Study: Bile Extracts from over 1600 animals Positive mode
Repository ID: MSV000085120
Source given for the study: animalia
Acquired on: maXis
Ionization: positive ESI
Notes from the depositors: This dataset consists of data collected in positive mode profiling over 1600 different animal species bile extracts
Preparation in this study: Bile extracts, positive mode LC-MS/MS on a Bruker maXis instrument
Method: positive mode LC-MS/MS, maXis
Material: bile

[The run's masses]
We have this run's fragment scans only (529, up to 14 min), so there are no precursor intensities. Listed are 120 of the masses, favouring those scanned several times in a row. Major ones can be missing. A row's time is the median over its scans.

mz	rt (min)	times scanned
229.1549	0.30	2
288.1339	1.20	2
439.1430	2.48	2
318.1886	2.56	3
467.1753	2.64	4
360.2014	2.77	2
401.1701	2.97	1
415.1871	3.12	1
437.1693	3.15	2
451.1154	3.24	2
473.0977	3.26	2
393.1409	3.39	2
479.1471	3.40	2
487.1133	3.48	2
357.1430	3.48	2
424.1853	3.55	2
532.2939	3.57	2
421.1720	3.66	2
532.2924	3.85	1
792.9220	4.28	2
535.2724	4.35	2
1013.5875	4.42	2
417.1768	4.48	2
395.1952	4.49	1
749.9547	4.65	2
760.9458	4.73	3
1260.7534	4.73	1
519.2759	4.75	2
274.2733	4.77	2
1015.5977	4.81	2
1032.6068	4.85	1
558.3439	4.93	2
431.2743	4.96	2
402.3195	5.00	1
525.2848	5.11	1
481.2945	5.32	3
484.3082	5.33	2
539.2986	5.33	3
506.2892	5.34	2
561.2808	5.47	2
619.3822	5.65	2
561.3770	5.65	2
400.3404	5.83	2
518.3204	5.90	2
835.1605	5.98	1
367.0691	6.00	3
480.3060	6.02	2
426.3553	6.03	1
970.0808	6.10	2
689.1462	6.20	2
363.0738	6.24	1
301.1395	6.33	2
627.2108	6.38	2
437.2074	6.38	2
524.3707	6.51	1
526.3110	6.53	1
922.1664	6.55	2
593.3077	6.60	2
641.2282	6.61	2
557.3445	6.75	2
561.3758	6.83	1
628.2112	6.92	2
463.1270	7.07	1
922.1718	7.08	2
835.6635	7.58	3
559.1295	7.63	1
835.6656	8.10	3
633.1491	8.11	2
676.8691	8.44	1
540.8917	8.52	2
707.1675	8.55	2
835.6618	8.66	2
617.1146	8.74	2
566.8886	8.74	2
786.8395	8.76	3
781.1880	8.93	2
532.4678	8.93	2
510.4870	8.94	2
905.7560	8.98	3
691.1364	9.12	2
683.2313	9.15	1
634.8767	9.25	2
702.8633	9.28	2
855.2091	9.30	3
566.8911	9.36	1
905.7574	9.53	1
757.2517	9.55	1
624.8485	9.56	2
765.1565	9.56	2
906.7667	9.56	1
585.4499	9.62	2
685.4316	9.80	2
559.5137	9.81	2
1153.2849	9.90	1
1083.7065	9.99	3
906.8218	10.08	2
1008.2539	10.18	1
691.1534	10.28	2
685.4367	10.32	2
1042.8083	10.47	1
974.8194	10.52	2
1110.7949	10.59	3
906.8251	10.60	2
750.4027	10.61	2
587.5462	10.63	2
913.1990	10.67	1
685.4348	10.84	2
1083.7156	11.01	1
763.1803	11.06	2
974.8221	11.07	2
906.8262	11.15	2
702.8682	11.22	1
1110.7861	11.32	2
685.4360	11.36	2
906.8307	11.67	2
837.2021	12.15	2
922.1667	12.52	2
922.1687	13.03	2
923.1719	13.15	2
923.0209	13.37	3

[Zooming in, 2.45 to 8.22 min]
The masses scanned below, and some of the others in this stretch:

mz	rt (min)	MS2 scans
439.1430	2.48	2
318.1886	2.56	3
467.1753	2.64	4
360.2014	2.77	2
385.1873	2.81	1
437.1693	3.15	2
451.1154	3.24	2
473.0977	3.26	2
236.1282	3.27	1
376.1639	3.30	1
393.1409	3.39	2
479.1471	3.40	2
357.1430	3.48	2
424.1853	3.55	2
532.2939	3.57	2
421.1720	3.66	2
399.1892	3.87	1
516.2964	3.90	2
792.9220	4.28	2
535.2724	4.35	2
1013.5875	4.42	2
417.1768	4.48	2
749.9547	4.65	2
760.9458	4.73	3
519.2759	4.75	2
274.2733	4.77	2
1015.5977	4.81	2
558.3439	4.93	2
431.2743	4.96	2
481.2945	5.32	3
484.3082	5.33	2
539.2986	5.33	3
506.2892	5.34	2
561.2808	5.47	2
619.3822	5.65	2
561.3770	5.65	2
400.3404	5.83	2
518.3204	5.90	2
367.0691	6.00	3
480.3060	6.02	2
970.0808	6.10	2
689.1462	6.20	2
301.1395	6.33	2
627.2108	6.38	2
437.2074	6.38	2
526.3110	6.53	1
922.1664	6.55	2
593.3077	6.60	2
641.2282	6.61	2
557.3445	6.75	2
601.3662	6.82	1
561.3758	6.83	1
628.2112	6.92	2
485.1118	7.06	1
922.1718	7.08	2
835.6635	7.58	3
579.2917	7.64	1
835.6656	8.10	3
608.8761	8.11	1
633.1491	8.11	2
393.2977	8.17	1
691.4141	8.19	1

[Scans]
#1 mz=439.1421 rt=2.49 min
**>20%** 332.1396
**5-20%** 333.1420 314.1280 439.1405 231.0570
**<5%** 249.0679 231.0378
Tentative formulas, best first: C22H23N4O4S+ 0.12. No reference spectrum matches.

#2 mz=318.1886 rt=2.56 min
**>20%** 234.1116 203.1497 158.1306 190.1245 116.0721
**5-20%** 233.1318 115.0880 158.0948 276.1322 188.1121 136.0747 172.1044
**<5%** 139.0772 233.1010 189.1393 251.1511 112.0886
Tentative formulas, best first: C15H28NO6+ 0.16. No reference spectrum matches.

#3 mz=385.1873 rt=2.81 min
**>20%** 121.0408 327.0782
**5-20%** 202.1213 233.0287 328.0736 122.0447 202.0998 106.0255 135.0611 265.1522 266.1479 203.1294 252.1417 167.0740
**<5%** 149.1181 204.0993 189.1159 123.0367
Ion formula probably C19H29O8+. This scan alone may not settle the call. Much of the strong signal is not assigned to this ion.

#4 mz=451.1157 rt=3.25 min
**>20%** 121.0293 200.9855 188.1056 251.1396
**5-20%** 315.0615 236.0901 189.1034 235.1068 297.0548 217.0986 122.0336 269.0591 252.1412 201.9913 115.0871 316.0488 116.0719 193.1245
Ion formula probably C19H24NaO11+. Another ion of the same compound would help confirm this. Confidence 0.64.
Annotated peaks: 121.0293 C7H5O2+ | 235.1068 C15H16NaO+ | 251.1396 C16H20NaO+ | 297.0548 C11H14NaO8+

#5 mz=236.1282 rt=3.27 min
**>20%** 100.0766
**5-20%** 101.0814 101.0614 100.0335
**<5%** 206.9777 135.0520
Ion C13H18NO3+, likely [M+H]+ of C13H17NO3; structure open. Confidence 0.82.
Annotated peaks: 100.0766 C5H10NO+
Ranked candidates for C13H17NO3 [M+H]+: romifenone, O=C(CCN1CCOCC1)c1ccccc1O, p=50% | something else, p=50%

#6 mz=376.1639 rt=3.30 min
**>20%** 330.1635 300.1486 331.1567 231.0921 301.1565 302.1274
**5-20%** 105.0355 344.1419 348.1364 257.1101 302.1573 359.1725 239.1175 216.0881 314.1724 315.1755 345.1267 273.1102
Ion formula probably C19H23FN3O4+. This scan alone may not settle the call. Confidence 0.69.
Annotated peaks: 105.0355 C4H6FO2+ | 257.1101 C15H14FN2O+ | 273.1102 C16H17O4+ | 300.1486 C17H19FN3O+ loss of C2H4O3 | 302.1573 C18H21FNO2+ loss of CH2N2O2 | 330.1635 C18H21FN3O2+ loss of CH2O2 | 344.1419 C18H19FN3O3+ loss of CH4O | 345.1267 C18H18FN2O4+ loss of CH5N | 348.1364 C17H19FN3O4+ loss of C2H4
Ranked candidates for C19H22FN3O4 [M+H]+: CC[N+]1([O-])CCN(c2cc3c(cc2F)c(=O)c(C(=O)O)cn3C2CC2)CC1, p=24% | CC1CCc2c(N3CC[N+](C)([O-])CC3)c(F)cc3c(=O)c(C(=O)O)cn1c23 (in silico), p=3% | something else, p=73%

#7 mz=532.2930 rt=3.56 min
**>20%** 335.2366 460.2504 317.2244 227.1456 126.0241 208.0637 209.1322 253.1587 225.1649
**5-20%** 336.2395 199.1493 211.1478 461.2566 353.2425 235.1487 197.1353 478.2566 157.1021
Ion C26H46NO8S+, likely [M+H]+ of C26H45NO8S; structure open. Confidence 0.99. Likely class: Steroids and steroid derivatives.
Annotated peaks: 157.1021 C12H13+ | 197.1353 C12H21S+ | 208.0637 C7H14NO4S+ | 209.1322 C16H17+ | 211.1478 C16H19+ | 227.1456 C13H23OS+ | 235.1487 C18H19+ | 253.1587 C18H21O+ | 317.2244 C24H29+ | 460.2504 C26H38NO4S+
Ranked candidates for C26H45NO8S [M+H]+: CC(CCC(=O)NCCS(=O)(=O)O)C1CCC2(O)C3C(O)CC4CC(O)CC(O)C4(C)C3CCC12C, p=4% | CC(CCC(=O)NCCS(=O)(=O)O)C1CCC2C3C(O)C(O)C4CC(O)CCC4(C)C3CC(O)C12C (in silico), p=3% | CC(CCC(=O)NCCS(=O)(=O)O)C1CCC2C3C(O)CC4CC(O)CC(O)C4(C)C3CC(O)C12C (in silico), p=3% | something else, p=90%

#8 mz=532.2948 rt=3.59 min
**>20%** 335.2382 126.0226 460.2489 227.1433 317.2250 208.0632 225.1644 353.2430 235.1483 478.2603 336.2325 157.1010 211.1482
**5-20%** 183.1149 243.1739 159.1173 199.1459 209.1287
Ion C26H46NO8S+, likely [M+H]+ of C26H45NO8S; structure open. Confidence 0.96. Likely class: Steroids and steroid derivatives.
Annotated peaks: 126.0226 C2H8NO3S+ | 157.1010 C12H13+ | 159.1173 C12H15+ | 183.1149 C14H15+ | 199.1459 C15H19+ | 208.0632 C7H14NO4S+ | 211.1482 C16H19+ | 225.1644 C17H21+ | 227.1433 C16H19O+ | 235.1483 C18H19+ | 243.1739 C17H23O+ | 317.2250 C24H29+ | 460.2489 C26H38NO4S+ | 478.2603 C26H40NO5S+ loss of 3 H2O
Ranked candidates for C26H45NO8S [M+H]+: CC(CCC(=O)NCCS(=O)(=O)O)C1CCC2(O)C3C(O)CC4CC(O)CC(O)C4(C)C3CCC12C, p=4% | CC(CCC(=O)NCCS(=O)(=O)O)C1CCC2C3C(O)C(O)C4CC(O)CCC4(C)C3CC(O)C12C (in silico), p=3% | CC(CCC(=O)NCCS(=O)(=O)O)C1CCC2C3C(O)CC4CC(O)CC(O)C4(C)C3CC(O)C12C (in silico), p=3% | something else, p=90%

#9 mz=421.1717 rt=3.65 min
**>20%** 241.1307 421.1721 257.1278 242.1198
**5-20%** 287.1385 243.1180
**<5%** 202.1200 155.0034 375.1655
Ion C22H26N2NaO5+, likely [M+Na]+ of C22H26N2O5; structure open. Confidence 0.92.
Annotated peaks: 202.1200 C11H17NNaO+ | 241.1307 C13H18N2NaO+ | 375.1655 C21H24N2NaO3+ loss of CH2O2 | 421.1721 precursor

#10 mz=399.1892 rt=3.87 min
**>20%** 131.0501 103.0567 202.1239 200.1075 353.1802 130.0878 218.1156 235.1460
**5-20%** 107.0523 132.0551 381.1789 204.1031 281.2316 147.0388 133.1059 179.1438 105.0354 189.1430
Ion formula probably C22H27N2O5+. Confidence 0.52.
Annotated peaks: 131.0501 C9H7O+ | 147.0388 C4H7N2O4+ | 179.1438 C12H19O+ | 200.1075 C13H14NO+ | 202.1239 C13H16NO+ | 204.1031 C12H14NO2+ | 218.1156 C13H16NO2+ | 381.1789 C22H25N2O4+ loss of H2O

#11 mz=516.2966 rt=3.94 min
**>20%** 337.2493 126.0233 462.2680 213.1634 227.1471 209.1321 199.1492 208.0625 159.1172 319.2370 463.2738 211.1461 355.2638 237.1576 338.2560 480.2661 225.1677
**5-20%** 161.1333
Tentative: Taurocholic acid (C26H45NO7S, [M+H]+), C1CC(C(C)CCC(O)=NCCS(=O)(=O)O)C2(C)C(O)CC3C(C(O)CC4CC(O)CCC43C)C12, or a close isomer. The spectrum does not separate it from taurohyocholic acid (CC(CCC(=O)NCCS(=O)(=O)O)C1CCC2C3C(O)C(O)C4CC(O)CCC4(C)C3CCC12C). Belongs to Lipids and lipid-like molecules / Steroids and steroid derivatives.
Annotated peaks: 126.0233 C2H8NO3S+ | 159.1172 C12H15+ | 161.1333 C12H17+ | 199.1492 C15H19+ | 208.0625 C7H14NO4S+ | 209.1321 C16H17+ | 211.1461 C16H19+ | 213.1634 C16H21+ | 225.1677 C14H25S+ | 227.1471 C13H23OS+ | 337.2493 C24H33O+ | 338.2560 C16H36NO6+ | 462.2680 C26H40NO4S+ loss of 3 H2O

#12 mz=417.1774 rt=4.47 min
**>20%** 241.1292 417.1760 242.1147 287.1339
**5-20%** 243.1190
Tentative formulas, best first: C20H25N4O6+ 0.12. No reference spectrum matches.

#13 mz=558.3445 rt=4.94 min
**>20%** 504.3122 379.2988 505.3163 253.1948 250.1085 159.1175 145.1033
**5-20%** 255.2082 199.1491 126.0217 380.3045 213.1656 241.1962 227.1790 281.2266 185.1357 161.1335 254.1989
Ion C29H52NO7S+, likely [M+H]+ of C29H51NO7S; structure open. Confidence 0.90. Likely class: Steroids and steroid derivatives.
Annotated peaks: 126.0217 C2H8NO3S+ | 145.1033 C8H17S+ | 159.1175 C12H15+ | 161.1335 C12H17+ | 185.1357 C11H21S+ | 199.1491 C15H19+ | 213.1656 C13H25S+ | 227.1790 C17H23+ | 253.1948 C19H25+ | 255.2082 C19H27+ | 504.3122 C29H46NO4S+ loss of 3 H2O
Ranked candidates for C29H51NO7S [M+H]+: CC(CCCC(C)C1CCC2C3C(O)CC4CC(O)CCC4(C)C3CC(O)C12C)C(=O)NCCS(=O)(=O)O, p=44% | something else, p=56%

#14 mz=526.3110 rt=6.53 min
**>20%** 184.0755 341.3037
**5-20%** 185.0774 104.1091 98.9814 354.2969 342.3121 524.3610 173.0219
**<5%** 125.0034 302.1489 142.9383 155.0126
Probably LPS 18:0, C24H48NO9P, as [M+H]+. Confidence 0.75.
Annotated peaks: 184.0755 C12H10NO+ | 341.3037 C21H41O3+ | 354.2969 C21H40NO3+

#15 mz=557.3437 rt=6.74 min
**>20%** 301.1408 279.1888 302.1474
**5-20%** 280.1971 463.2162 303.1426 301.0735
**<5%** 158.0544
Ion formula probably C28H52NaO9+. What was isolated is the M+2 isotope of that ion. Confidence 0.70.

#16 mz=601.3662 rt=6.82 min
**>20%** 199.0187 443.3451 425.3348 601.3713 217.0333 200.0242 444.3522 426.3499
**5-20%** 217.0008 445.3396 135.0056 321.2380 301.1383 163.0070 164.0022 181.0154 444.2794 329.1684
Ion formula probably C33H54NaO8+. Confidence 0.67.
Annotated peaks: 135.0056 C5H4NaO3+ | 301.1383 C16H22NaO4+ | 321.2380 C18H34NaO3+ | 425.3348 C27H46NaO2+ | 443.3451 C27H48NaO3+ | 445.3396 C30H46NaO+ | 601.3713 precursor
Ranked candidates for C33H54O8 [M+Na]+: CC(C)CC(=O)CC(C)C1CCC2C3CCC4CC(OC5OC(C(=O)O)C(O)C(O)C5O)CCC4(C)C3CCC12C, p=11% | something else, p=89%

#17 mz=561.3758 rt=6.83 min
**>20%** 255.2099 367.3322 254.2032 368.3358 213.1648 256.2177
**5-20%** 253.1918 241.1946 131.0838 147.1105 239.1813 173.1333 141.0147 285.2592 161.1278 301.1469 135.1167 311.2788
Ion formula probably C33H53O7+. Confidence 0.66.
Annotated peaks: 131.0838 C10H11+ | 135.1167 C10H15+ | 173.1333 C13H17+ | 213.1648 C16H21+ | 239.1813 C18H23+ | 241.1946 C18H25+ | 255.2099 C19H27+ | 285.2592 C21H33+ | 367.3322 C27H43+
Ranked candidates for C33H52O7 [M+H]+: Vitamin D3 glucosiduronate, C=C1CCC(OC2OC(C(=O)O)C(O)C(O)C2O)CC1=CC=C1CCCC2(C)C1CCC2C(C)CCCC(C)C, p=17% | something else, p=83%

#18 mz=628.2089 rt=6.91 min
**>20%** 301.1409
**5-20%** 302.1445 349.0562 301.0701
Formula: undetermined. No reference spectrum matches.

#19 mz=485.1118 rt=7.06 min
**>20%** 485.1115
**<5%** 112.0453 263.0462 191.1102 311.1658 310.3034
Composition C23H21F3N2NaO3S+; not identified further. Another ion of the same compound would help confirm this.

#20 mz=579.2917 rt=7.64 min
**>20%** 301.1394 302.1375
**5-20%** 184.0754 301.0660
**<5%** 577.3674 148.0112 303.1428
Ion formula probably C32H44NaO8+. Confidence 0.86.
Annotated peaks: 301.1394 C16H22NaO4+

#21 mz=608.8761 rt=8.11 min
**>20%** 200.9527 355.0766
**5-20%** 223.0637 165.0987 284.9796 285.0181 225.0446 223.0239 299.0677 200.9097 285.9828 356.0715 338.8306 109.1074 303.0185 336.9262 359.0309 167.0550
Reads as inorganic or metal-containing ion. This scan alone may not settle the call. Confidence 0.78.

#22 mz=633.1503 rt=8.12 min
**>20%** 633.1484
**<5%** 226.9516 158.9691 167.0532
Reads as siloxane background ion. This scan alone may not settle the call. Confidence 0.93.

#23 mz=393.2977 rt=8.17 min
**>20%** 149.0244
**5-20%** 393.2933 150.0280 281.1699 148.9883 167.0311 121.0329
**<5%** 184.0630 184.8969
Ion C22H42NaO4+, likely [M+Na]+ of C22H42O4; structure open.

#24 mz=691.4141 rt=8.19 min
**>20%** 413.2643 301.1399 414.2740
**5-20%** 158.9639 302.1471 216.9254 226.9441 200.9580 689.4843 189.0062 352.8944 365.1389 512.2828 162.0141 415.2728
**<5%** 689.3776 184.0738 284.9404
Ion formula probably C40H60NaO8+. This scan alone may not settle the call. Confidence 0.71.
Annotated peaks: 301.1399 C16H22NaO4+

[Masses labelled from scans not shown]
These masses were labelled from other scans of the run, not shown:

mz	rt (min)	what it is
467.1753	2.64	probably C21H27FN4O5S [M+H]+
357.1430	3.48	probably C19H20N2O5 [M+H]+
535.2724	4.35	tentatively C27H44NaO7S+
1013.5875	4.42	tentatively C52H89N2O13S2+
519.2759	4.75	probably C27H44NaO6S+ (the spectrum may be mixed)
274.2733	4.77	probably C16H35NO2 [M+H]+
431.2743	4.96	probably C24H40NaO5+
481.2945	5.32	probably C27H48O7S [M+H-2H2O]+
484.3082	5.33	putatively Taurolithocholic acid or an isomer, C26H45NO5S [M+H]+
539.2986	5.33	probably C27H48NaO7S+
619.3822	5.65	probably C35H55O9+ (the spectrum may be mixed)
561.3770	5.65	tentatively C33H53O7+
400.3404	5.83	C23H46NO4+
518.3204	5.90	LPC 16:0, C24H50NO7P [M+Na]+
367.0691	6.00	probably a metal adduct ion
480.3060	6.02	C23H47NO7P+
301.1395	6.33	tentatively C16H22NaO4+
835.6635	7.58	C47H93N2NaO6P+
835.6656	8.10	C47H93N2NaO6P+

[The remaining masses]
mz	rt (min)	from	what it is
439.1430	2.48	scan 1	no label
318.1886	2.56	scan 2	no label
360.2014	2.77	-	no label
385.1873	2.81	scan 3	tentatively C19H29O8+ (the spectrum may be mixed)
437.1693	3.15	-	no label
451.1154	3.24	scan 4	tentatively C19H24NaO11+
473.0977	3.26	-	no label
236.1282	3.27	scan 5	probably C13H17NO3 [M+H]+
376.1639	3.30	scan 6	tentatively C19H23FN3O4+
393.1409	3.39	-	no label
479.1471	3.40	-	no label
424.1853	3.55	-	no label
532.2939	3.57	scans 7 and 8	probably C26H45NO8S [M+H]+
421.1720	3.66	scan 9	probably C22H26N2O5 [M+Na]+
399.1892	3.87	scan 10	tentatively C22H27N2O5+
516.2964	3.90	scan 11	tentatively Taurocholic acid or an isomer, C26H45NO7S [M+H]+
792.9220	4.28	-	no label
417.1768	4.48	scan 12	no label
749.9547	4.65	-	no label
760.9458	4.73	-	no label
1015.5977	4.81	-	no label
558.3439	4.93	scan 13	probably C29H51NO7S [M+H]+
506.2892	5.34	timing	probably [M+Na]+ of the molecule that gives 484.3082 (putatively Taurolithocholic acid or an isomer)
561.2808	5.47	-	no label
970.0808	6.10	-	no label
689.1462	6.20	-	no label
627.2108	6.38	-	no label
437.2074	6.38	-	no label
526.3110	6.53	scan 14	likely LPS 18:0, C24H48NO9P [M+H]+
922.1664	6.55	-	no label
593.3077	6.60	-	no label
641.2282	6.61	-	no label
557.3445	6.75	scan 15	perhaps an isotope peak of C28H52NaO9+
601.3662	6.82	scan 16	tentatively C33H54NaO8+
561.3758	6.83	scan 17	tentatively C33H53O7+
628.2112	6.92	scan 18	no label
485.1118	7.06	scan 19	probably C23H21F3N2NaO3S+
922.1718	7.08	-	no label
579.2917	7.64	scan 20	tentatively C32H44NaO8+
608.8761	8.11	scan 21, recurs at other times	probably an inorganic or metal-containing ion (perhaps background, or a peak's tail)
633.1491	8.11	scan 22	probably a siloxane background ion
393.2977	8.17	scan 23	probably C22H42O4 [M+Na]+
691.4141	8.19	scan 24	tentatively C40H60NaO8+

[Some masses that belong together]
- At 5.33 min, 2 masses probably come from one molecule, putatively Taurolithocholic acid or an isomer (C26H45NO5S): 484.3082 [M+H]+ and 506.2892 [M+Na]+.